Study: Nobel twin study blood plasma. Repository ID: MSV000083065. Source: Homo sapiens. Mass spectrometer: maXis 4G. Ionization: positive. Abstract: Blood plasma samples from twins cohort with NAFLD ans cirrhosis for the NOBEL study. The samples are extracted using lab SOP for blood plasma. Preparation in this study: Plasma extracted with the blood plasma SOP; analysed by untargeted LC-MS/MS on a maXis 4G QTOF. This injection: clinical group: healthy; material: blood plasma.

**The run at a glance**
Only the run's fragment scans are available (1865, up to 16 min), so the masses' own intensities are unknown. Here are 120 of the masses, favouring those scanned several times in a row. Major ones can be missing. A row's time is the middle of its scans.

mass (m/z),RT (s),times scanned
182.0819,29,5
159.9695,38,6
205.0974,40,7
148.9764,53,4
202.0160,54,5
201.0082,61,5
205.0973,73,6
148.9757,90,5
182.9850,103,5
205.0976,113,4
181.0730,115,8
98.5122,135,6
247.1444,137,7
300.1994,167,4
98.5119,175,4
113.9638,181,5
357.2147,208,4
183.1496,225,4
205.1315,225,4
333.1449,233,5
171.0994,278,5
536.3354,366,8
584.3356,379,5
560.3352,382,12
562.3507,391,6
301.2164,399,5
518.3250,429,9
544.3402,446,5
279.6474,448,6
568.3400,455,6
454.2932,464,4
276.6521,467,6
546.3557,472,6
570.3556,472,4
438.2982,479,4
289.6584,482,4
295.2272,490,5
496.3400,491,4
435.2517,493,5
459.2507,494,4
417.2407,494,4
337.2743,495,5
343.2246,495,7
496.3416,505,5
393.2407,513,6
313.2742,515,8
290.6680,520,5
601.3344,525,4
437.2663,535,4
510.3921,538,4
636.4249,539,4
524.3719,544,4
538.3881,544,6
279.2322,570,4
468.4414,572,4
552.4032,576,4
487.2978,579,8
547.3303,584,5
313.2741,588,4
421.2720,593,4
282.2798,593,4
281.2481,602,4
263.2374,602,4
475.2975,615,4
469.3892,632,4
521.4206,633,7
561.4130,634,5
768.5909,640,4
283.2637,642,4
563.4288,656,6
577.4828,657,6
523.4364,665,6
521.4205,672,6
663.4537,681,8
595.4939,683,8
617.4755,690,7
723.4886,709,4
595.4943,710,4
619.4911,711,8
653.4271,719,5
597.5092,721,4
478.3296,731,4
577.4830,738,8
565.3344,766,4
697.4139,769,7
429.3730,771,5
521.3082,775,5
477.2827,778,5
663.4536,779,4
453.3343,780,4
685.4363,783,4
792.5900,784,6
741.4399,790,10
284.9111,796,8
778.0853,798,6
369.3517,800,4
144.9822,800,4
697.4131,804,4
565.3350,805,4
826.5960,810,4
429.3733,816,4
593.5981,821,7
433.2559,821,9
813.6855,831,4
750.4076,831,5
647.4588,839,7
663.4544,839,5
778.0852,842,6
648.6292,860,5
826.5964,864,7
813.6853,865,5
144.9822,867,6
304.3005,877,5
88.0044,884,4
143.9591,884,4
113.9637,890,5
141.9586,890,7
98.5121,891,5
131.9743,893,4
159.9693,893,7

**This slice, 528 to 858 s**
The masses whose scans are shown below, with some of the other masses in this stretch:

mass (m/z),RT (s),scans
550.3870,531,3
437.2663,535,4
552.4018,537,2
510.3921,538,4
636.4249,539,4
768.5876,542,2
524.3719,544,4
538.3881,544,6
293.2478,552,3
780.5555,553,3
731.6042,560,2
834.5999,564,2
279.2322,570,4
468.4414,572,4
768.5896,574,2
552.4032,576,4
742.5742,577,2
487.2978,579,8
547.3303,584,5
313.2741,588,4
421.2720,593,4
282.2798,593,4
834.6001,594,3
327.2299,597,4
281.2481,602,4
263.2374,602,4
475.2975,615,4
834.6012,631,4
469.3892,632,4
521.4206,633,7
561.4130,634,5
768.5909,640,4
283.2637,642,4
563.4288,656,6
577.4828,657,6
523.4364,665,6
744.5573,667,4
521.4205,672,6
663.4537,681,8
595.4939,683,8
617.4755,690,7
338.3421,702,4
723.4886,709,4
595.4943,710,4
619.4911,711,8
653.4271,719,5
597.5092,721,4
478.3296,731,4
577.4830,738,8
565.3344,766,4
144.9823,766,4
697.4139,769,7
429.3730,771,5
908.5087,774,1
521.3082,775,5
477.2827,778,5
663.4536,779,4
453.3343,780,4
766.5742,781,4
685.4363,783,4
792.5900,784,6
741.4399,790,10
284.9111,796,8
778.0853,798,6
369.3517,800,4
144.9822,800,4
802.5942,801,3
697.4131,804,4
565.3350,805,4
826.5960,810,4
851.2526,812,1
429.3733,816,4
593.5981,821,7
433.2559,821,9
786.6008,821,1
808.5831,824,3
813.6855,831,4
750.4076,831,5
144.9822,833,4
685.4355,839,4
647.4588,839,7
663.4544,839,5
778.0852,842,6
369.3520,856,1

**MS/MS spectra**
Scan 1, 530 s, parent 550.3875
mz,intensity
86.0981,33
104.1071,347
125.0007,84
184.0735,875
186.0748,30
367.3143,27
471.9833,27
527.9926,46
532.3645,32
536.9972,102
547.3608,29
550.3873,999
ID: Fragments are those of a lysophosphatidylcholine. Mass fits LPC 20:1, C28H56NO7P, as [M+H]+. Double-bond position and branching are not determined.
Annotated peaks: 104.1071 C5H14NO+ | 125.0007 C2H6O4P+ | 184.0735 C5H15NO4P+ | 550.3873 precursor

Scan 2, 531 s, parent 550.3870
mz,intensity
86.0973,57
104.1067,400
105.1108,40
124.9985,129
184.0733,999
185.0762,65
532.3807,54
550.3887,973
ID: lysophosphatidylcholine; LPC 20:1; C28H56NO7P; [M+H]+.
Annotated peaks: 86.0973 C5H12N+ | 104.1067 C5H14NO+ | 184.0733 C5H15NO4P+ | 550.3887 precursor

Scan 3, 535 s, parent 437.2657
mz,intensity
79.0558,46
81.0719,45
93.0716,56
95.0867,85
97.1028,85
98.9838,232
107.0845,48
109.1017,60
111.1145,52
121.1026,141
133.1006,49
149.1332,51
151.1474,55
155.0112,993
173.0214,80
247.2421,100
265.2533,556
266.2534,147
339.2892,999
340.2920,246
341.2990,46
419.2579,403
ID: Ion C21H42O7P+, likely [M+H]+ of C21H41O7P; structure open. Estimated probability 0.97. Likely class: Glycerophospholipids.
Annotated peaks: 98.9838 H4O4P+ | 109.1017 C8H13+ | 133.1006 C10H13+ | 149.1332 C11H17+ | 151.1474 C11H19+ | 155.0112 C3H8O5P+ | 173.0214 C3H10O6P+ | 247.2421 C18H31+ | 265.2533 C18H33O+ | 339.2892 C21H39O3+

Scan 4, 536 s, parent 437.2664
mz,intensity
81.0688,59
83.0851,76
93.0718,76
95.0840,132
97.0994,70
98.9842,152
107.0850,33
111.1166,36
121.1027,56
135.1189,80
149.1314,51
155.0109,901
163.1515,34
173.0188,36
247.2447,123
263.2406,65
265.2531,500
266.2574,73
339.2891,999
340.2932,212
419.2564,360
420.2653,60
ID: Ion C21H42O7P+, likely [M+H]+ of C21H41O7P; structure open. Estimated probability 0.96. Likely class: Glycerophospholipids.
Annotated peaks: 83.0851 C6H11+ | 98.9842 H4O4P+ | 155.0109 C3H8O5P+ | 265.2531 C18H33O+ | 339.2891 C21H39O3+ | 419.2564 C21H40O6P+

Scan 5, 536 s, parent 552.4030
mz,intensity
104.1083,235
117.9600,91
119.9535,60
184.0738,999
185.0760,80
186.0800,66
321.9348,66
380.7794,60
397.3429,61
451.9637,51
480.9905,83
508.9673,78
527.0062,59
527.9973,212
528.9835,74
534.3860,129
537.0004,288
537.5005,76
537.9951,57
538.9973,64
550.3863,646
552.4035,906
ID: LPC 20:0, C28H58NO7P, [M+H]+; lysophosphatidylcholine by its class-specific fragments. Branching and the place of the chain on the backbone are not determined.
Annotated peaks: 184.0738 C5H15NO4P+ | 552.4035 precursor

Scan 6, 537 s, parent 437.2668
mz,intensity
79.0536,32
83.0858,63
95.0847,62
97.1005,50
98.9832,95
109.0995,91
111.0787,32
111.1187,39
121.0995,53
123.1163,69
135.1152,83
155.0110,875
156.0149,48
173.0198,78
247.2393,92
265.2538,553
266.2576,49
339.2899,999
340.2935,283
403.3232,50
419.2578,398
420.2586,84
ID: Ion C21H42O7P+, likely [M+H]+ of C21H41O7P; structure open. Estimated probability 0.96. Likely class: Glycerophospholipids.
Annotated peaks: 83.0858 C6H11+ | 95.0847 C7H11+ | 97.1005 C7H13+ | 98.9832 H4O4P+ | 123.1163 C9H15+ | 155.0110 C3H8O5P+ | 339.2899 C21H39O3+

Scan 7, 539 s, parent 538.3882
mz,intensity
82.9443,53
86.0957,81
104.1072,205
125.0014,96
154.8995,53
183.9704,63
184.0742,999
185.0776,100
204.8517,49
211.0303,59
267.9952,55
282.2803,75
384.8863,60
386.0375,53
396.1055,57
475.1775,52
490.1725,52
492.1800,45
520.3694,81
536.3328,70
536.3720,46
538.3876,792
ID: Lipid: LPC 19:0 (C27H56NO7P, [M+H]+).
Annotated peaks: 86.0957 C5H12N+ | 104.1072 C5H14NO+ | 184.0742 C5H15NO4P+ | 538.3876 precursor

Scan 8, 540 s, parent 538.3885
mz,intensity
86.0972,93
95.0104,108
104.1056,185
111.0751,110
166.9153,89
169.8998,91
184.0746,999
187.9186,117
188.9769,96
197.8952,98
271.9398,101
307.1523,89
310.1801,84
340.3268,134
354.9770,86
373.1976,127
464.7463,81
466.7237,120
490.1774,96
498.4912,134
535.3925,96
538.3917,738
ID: lysophosphatidylcholine; LPC 19:0; C27H56NO7P; [M+H]+. The spectrum gives chain length, not branching or attachment site.
Annotated peaks: 86.0972 C5H12N+ | 538.3917 precursor

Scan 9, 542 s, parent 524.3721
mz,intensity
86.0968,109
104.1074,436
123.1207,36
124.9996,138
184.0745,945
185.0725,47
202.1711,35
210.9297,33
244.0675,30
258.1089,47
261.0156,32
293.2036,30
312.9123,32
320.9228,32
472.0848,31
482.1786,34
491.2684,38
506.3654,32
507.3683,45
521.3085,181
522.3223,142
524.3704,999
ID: Level 3: LPC 18:0 | C26H54NO7P | [M+H]+.
Annotated peaks: 86.0968 C5H12N+ | 104.1074 C5H14NO+ | 124.9996 C2H6O4P+ | 524.3704 precursor

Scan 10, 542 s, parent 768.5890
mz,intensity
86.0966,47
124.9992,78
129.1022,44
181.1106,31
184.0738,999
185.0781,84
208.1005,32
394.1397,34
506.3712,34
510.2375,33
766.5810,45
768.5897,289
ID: Lipid: PC O-36:4 (C44H82NO7P, [M+H]+).
Annotated peaks: 86.0966 C5H12N+ | 124.9992 C2H6O4P+ | 184.0738 C5H15NO4P+ | 768.5897 precursor

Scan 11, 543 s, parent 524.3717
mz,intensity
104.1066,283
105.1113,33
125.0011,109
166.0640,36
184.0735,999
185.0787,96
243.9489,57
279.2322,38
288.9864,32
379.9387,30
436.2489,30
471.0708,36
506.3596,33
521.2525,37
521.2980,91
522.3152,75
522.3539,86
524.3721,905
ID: [M+H]+ of LPC 18:0, C26H54NO7P (rule-based lipid annotation). The spectrum gives chain length, not branching or attachment site.
Annotated peaks: 104.1066 C5H14NO+ | 184.0735 C5H15NO4P+ | 524.3721 precursor

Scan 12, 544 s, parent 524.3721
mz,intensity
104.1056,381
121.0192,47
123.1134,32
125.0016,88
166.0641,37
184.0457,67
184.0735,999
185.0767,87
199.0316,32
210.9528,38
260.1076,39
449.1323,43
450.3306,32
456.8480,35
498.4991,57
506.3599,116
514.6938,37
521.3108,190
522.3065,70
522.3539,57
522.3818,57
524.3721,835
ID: Lipid: LPC 18:0 (C26H54NO7P, [M+H]+). The spectrum gives chain length, not branching or attachment site.
Annotated peaks: 184.0735 C5H15NO4P+ | 506.3599 C26H53NO6P+ | 524.3721 precursor

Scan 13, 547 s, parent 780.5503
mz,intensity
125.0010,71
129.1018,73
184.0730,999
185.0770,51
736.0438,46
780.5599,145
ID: Composition C42H80NNaO8P+; not identified further. Estimated probability 0.96. Likely class: Glycerophospholipids. This ion alone may not settle the call.

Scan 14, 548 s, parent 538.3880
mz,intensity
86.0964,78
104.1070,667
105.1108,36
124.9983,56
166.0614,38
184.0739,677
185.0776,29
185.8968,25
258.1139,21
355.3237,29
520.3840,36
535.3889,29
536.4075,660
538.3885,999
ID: Level 3: LPC 19:0 | C27H56NO7P | [M+H]+. Branching and the place of the chain on the backbone are not determined.
Annotated peaks: 86.0964 C5H12N+ | 104.1070 C5H14NO+ | 184.0739 C5H15NO4P+ | 538.3885 precursor

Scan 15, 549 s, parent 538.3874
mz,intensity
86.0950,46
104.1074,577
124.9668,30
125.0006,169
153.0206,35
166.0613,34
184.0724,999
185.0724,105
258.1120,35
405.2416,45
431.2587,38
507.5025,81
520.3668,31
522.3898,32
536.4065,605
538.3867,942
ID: Level 3: LPC 19:0 | C27H56NO7P | [M+H]+. The spectrum gives chain length, not branching or attachment site.
Annotated peaks: 104.1074 C5H14NO+ | 125.0006 C2H6O4P+ | 184.0724 C5H15NO4P+ | 538.3867 precursor

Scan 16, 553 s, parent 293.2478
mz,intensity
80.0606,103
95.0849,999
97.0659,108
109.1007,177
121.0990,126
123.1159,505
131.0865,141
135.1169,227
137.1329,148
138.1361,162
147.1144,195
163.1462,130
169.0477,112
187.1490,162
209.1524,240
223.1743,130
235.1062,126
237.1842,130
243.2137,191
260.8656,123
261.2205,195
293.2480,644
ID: Composition C19H33O2+; not identified further. Estimated probability 0.99.
Annotated peaks: 95.0849 C7H11+ | 109.1007 C8H13+ | 123.1159 C9H15+ | 131.0865 C10H11+ | 135.1169 C10H15+ | 137.1329 C10H17+ | 237.1842 C15H25O2+ | 261.2205 C18H29O+ | 293.2480 precursor

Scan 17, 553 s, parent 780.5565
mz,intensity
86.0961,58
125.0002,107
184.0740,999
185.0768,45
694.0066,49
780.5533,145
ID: Lipid: PC 36:5 (C44H78NO8P, [M+H]+). Sum composition; the individual chains are not resolved.
Annotated peaks: 86.0961 C5H12N+ | 125.0002 C2H6O4P+ | 184.0740 C5H15NO4P+ | 780.5533 precursor

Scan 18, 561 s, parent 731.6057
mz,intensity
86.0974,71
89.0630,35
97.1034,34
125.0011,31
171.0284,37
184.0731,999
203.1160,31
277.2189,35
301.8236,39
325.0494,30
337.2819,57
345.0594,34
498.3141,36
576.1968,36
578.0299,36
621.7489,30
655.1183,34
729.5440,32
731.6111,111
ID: SM 36:1;O2, C41H83N2O6P, [M+H]+; sphingomyelin by its class-specific fragments. Only the total of carbons and double bonds is known.
Annotated peaks: 86.0974 C5H12N+ | 184.0731 C5H15NO4P+ | 731.6111 precursor

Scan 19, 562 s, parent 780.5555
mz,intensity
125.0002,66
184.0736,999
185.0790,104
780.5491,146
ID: Composition C42H80NNaO8P+; not identified further. Estimated probability 0.92. Likely class: Glycerophospholipids. This ion alone may not settle the call.

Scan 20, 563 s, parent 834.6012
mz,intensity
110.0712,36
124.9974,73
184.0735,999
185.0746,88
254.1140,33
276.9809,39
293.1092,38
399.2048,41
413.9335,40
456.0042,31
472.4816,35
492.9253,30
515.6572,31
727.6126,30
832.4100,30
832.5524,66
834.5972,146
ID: Lipid: PC 40:6 (C48H84NO8P, [M+H]+). Only the total of carbons and double bonds is known.
Annotated peaks: 184.0735 C5H15NO4P+ | 834.5972 precursor

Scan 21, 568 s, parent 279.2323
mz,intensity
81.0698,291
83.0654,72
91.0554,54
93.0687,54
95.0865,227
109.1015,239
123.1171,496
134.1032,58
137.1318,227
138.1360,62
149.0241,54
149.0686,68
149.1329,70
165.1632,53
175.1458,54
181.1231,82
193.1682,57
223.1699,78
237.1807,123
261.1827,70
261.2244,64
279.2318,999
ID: Composition C18H31O2+; not identified further. Estimated probability 1.00.
Annotated peaks: 81.0698 C6H9+ | 95.0865 C7H11+ | 109.1015 C8H13+ | 123.1171 C9H15+ | 137.1318 C10H17+ | 149.1329 C11H17+ | 165.1632 C12H21+ | 181.1231 C11H17O2+ | 223.1699 C14H23O2+ | 279.2318 precursor

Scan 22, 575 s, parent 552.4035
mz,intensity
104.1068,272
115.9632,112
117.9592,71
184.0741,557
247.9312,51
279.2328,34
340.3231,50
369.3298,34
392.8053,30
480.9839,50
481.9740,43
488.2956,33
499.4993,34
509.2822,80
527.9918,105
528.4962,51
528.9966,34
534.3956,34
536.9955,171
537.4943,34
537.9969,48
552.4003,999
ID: LPC 20:0, C28H58NO7P, [M+H]+; lysophosphatidylcholine by its class-specific fragments. Branching and the place of the chain on the backbone are not determined.
Annotated peaks: 104.1068 C5H14NO+ | 184.0741 C5H15NO4P+ | 279.2328 C18H31O2+ | 552.4003 precursor

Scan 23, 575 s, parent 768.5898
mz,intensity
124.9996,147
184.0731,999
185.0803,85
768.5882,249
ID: Level 3: PC O-36:4 | C44H82NO7P | [M+H]+.
Annotated peaks: 124.9996 C2H6O4P+ | 184.0731 C5H15NO4P+ | 185.0803 C9H13O4+ | 768.5882 precursor

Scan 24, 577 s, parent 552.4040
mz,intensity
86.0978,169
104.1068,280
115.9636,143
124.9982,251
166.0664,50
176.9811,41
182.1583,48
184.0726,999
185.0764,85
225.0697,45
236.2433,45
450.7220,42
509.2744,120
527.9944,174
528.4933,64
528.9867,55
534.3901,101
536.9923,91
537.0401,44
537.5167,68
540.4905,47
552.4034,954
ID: Level 3: LPC 20:0 | C28H58NO7P | [M+H]+. Branching and the place of the chain on the backbone are not determined.
Annotated peaks: 104.1068 C5H14NO+ | 184.0726 C5H15NO4P+ | 534.3901 C28H57NO6P+ | 552.4034 precursor

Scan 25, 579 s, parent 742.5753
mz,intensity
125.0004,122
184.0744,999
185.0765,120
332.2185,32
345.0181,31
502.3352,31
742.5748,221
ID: ether phosphatidylcholine; PC O-34:3; C42H80NO7P; [M+H]+. Only the total of carbons and double bonds is known.
Annotated peaks: 125.0004 C2H6O4P+ | 742.5748 precursor

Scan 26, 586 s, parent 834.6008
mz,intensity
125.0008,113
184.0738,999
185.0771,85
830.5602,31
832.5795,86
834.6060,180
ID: Level 3: PC 40:6 | C48H84NO8P | [M+H]+. Sum composition; the individual chains are not resolved.
Annotated peaks: 125.0008 C2H6O4P+ | 184.0738 C5H15NO4P+ | 834.6060 precursor

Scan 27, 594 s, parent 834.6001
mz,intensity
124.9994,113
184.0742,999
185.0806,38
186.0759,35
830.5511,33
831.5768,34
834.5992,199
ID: Lipid: PC 40:6 (C48H84NO8P, [M+H]+). Sum composition; the individual chains are not resolved.
Annotated peaks: 124.9994 C2H6O4P+ | 184.0742 C5H15NO4P+ | 834.5992 precursor

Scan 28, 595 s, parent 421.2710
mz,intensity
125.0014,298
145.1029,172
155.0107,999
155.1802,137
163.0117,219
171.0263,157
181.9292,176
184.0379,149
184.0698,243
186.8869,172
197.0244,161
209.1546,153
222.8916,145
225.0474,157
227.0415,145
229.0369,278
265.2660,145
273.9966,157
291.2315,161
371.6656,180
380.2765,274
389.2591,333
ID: Ion formula probably C26H38NaO3+. This ion alone may not settle the call. Much of the strong signal is not assigned to this ion.

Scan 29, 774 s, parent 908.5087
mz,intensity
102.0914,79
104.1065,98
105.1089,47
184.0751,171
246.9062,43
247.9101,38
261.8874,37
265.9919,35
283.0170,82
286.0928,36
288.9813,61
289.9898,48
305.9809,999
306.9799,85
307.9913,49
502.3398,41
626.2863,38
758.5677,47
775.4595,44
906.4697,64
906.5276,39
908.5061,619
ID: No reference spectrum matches. Formula: undetermined. Fragments with one fitting formula: 104.1065 C5H14NO+, 102.0914 C5H12NO+.

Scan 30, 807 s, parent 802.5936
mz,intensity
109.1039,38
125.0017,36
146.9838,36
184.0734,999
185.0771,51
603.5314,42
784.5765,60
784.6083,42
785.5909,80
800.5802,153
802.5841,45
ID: Probably PC 36:2;O, C44H84NO9P, as [M+H]+. This scan alone may not settle the call. Estimated probability 0.84.
Annotated peaks: 184.0734 C5H15NO4P+

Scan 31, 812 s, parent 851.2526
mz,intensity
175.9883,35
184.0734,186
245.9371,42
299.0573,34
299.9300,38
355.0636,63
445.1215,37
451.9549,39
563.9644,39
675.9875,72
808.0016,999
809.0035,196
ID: Likely siloxane background ion. This scan alone may not settle the call. Estimated probability 0.93.

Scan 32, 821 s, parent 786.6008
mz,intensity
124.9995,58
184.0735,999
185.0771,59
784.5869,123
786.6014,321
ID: [M+H]+ of PC 36:2, C44H84NO8P (rule-based lipid annotation).
Annotated peaks: 124.9995 C2H6O4P+ | 184.0735 C5H15NO4P+ | 786.6014 precursor

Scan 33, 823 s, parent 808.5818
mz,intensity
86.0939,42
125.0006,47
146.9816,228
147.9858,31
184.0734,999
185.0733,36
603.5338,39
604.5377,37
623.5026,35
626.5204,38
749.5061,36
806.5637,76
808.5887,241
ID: Elutes with scan 32, and the two masses fit one molecule, C44H84NO8P, as [M+H]+ there and [M+Na]+ here. That would make the ion C44H84NNaO8P+.
Annotated peaks: 146.9816 C2H5NaO4P+ | 808.5887 precursor

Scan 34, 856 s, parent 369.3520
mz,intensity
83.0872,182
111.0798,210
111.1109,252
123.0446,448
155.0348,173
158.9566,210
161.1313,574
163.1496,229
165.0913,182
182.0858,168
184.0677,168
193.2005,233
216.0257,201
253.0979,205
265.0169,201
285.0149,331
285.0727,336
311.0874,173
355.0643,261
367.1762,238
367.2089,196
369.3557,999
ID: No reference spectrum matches. Formula: undetermined. Fragments with one fitting formula: 165.0913 C10H13O2+, 123.0446 C7H7O2+.

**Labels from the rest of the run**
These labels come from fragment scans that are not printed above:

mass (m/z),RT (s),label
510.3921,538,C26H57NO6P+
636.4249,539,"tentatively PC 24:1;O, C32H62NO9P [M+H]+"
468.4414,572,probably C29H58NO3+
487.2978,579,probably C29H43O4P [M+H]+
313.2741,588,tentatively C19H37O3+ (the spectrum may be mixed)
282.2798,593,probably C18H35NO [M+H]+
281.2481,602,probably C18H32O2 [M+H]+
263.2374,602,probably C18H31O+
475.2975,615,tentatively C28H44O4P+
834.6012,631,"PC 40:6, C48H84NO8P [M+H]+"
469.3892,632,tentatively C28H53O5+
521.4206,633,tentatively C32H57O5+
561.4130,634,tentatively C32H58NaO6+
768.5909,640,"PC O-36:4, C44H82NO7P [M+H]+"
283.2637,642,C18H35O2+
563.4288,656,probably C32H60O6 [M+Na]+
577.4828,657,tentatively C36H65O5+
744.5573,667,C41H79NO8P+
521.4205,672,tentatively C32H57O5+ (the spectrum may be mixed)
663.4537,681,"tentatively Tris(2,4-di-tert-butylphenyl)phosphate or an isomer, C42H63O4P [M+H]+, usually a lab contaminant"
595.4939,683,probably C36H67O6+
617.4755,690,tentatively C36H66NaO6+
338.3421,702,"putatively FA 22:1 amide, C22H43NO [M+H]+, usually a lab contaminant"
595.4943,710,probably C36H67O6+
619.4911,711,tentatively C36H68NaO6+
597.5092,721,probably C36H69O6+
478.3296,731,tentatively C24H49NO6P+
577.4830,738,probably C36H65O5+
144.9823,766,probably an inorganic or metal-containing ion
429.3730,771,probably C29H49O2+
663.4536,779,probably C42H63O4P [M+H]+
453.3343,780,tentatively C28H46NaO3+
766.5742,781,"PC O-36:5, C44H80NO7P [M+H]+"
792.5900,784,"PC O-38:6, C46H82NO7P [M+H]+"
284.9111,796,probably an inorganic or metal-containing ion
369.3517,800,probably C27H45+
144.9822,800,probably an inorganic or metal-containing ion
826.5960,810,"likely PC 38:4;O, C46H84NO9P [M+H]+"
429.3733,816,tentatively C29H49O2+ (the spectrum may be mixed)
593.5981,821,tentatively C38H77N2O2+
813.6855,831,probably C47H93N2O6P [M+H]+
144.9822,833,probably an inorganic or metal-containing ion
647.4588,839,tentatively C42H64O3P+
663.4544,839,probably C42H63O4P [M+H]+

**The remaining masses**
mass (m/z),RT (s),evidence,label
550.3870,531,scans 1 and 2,"LPC 20:1, C28H56NO7P [M+H]+"
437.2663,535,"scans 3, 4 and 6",probably C21H41O7P [M+H]+
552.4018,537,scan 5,"LPC 20:0, C28H58NO7P [M+H]+"
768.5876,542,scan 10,"PC O-36:4, C44H82NO7P [M+H]+"
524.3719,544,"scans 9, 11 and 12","LPC 18:0, C26H54NO7P [M+H]+"
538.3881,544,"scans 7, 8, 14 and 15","LPC 19:0, C27H56NO7P [M+H]+"
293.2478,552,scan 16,C19H33O2+
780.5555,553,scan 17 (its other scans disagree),"PC 36:5, C44H78NO8P [M+H]+"
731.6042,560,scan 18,"SM 36:1;O2, C41H83N2O6P [M+H]+"
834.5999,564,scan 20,"PC 40:6, C48H84NO8P [M+H]+"
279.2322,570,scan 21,C18H31O2+
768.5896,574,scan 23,"PC O-36:4, C44H82NO7P [M+H]+"
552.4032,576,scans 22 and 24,"LPC 20:0, C28H58NO7P [M+H]+"
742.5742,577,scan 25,"PC O-34:3, C42H80NO7P [M+H]+"
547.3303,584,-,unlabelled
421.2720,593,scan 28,tentatively C26H38NaO3+ (the spectrum may be mixed)
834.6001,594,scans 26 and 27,"PC 40:6, C48H84NO8P [M+H]+"
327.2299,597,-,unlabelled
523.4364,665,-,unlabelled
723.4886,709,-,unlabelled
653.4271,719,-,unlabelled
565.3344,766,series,"probably an ethoxylated polymer, in a series 44.026 Da apart in neutral mass"
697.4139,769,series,"probably an ethoxylated polymer, in a series 44.026 Da apart in neutral mass"
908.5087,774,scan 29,unlabelled
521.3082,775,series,"probably an ethoxylated polymer, in a series 44.026 Da apart in neutral mass"
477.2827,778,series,"probably an ethoxylated polymer, in a series 44.026 Da apart in neutral mass"
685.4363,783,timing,probably [M+Na]+ of the molecule that gives 663.4536 (C42H63O4P)
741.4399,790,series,"probably an ethoxylated polymer, in a series 44.026 Da apart in neutral mass"
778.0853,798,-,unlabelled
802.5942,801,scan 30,"likely PC 36:2;O, C44H84NO9P [M+H]+"
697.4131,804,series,"probably an ethoxylated polymer, in a series 44.026 Da apart in neutral mass"
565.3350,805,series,"probably an ethoxylated polymer, in a series 44.026 Da apart in neutral mass"
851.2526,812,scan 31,probably a siloxane background ion
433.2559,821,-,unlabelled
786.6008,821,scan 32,"PC 36:2, C44H84NO8P [M+H]+"
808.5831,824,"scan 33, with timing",probably [M+Na]+ of the molecule that gives 786.6008 (PC 36:2)
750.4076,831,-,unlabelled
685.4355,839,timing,probably [M+Na]+ of the molecule that gives 663.4544 (C42H63O4P)
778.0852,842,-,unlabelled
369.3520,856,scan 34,unlabelled

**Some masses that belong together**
- At 779 s, 2 masses probably come from one molecule, C42H63O4P: 663.4536 [M+H]+ and 685.4363 [M+Na]+.
- At 821 s, 2 masses probably come from one molecule, PC 36:2 (C44H84NO8P): 786.6008 [M+H]+ and 808.5831 [M+Na]+.
- At 839 s, 2 masses probably come from one molecule, C42H63O4P: 663.4544 [M+H]+ and 685.4355 [M+Na]+.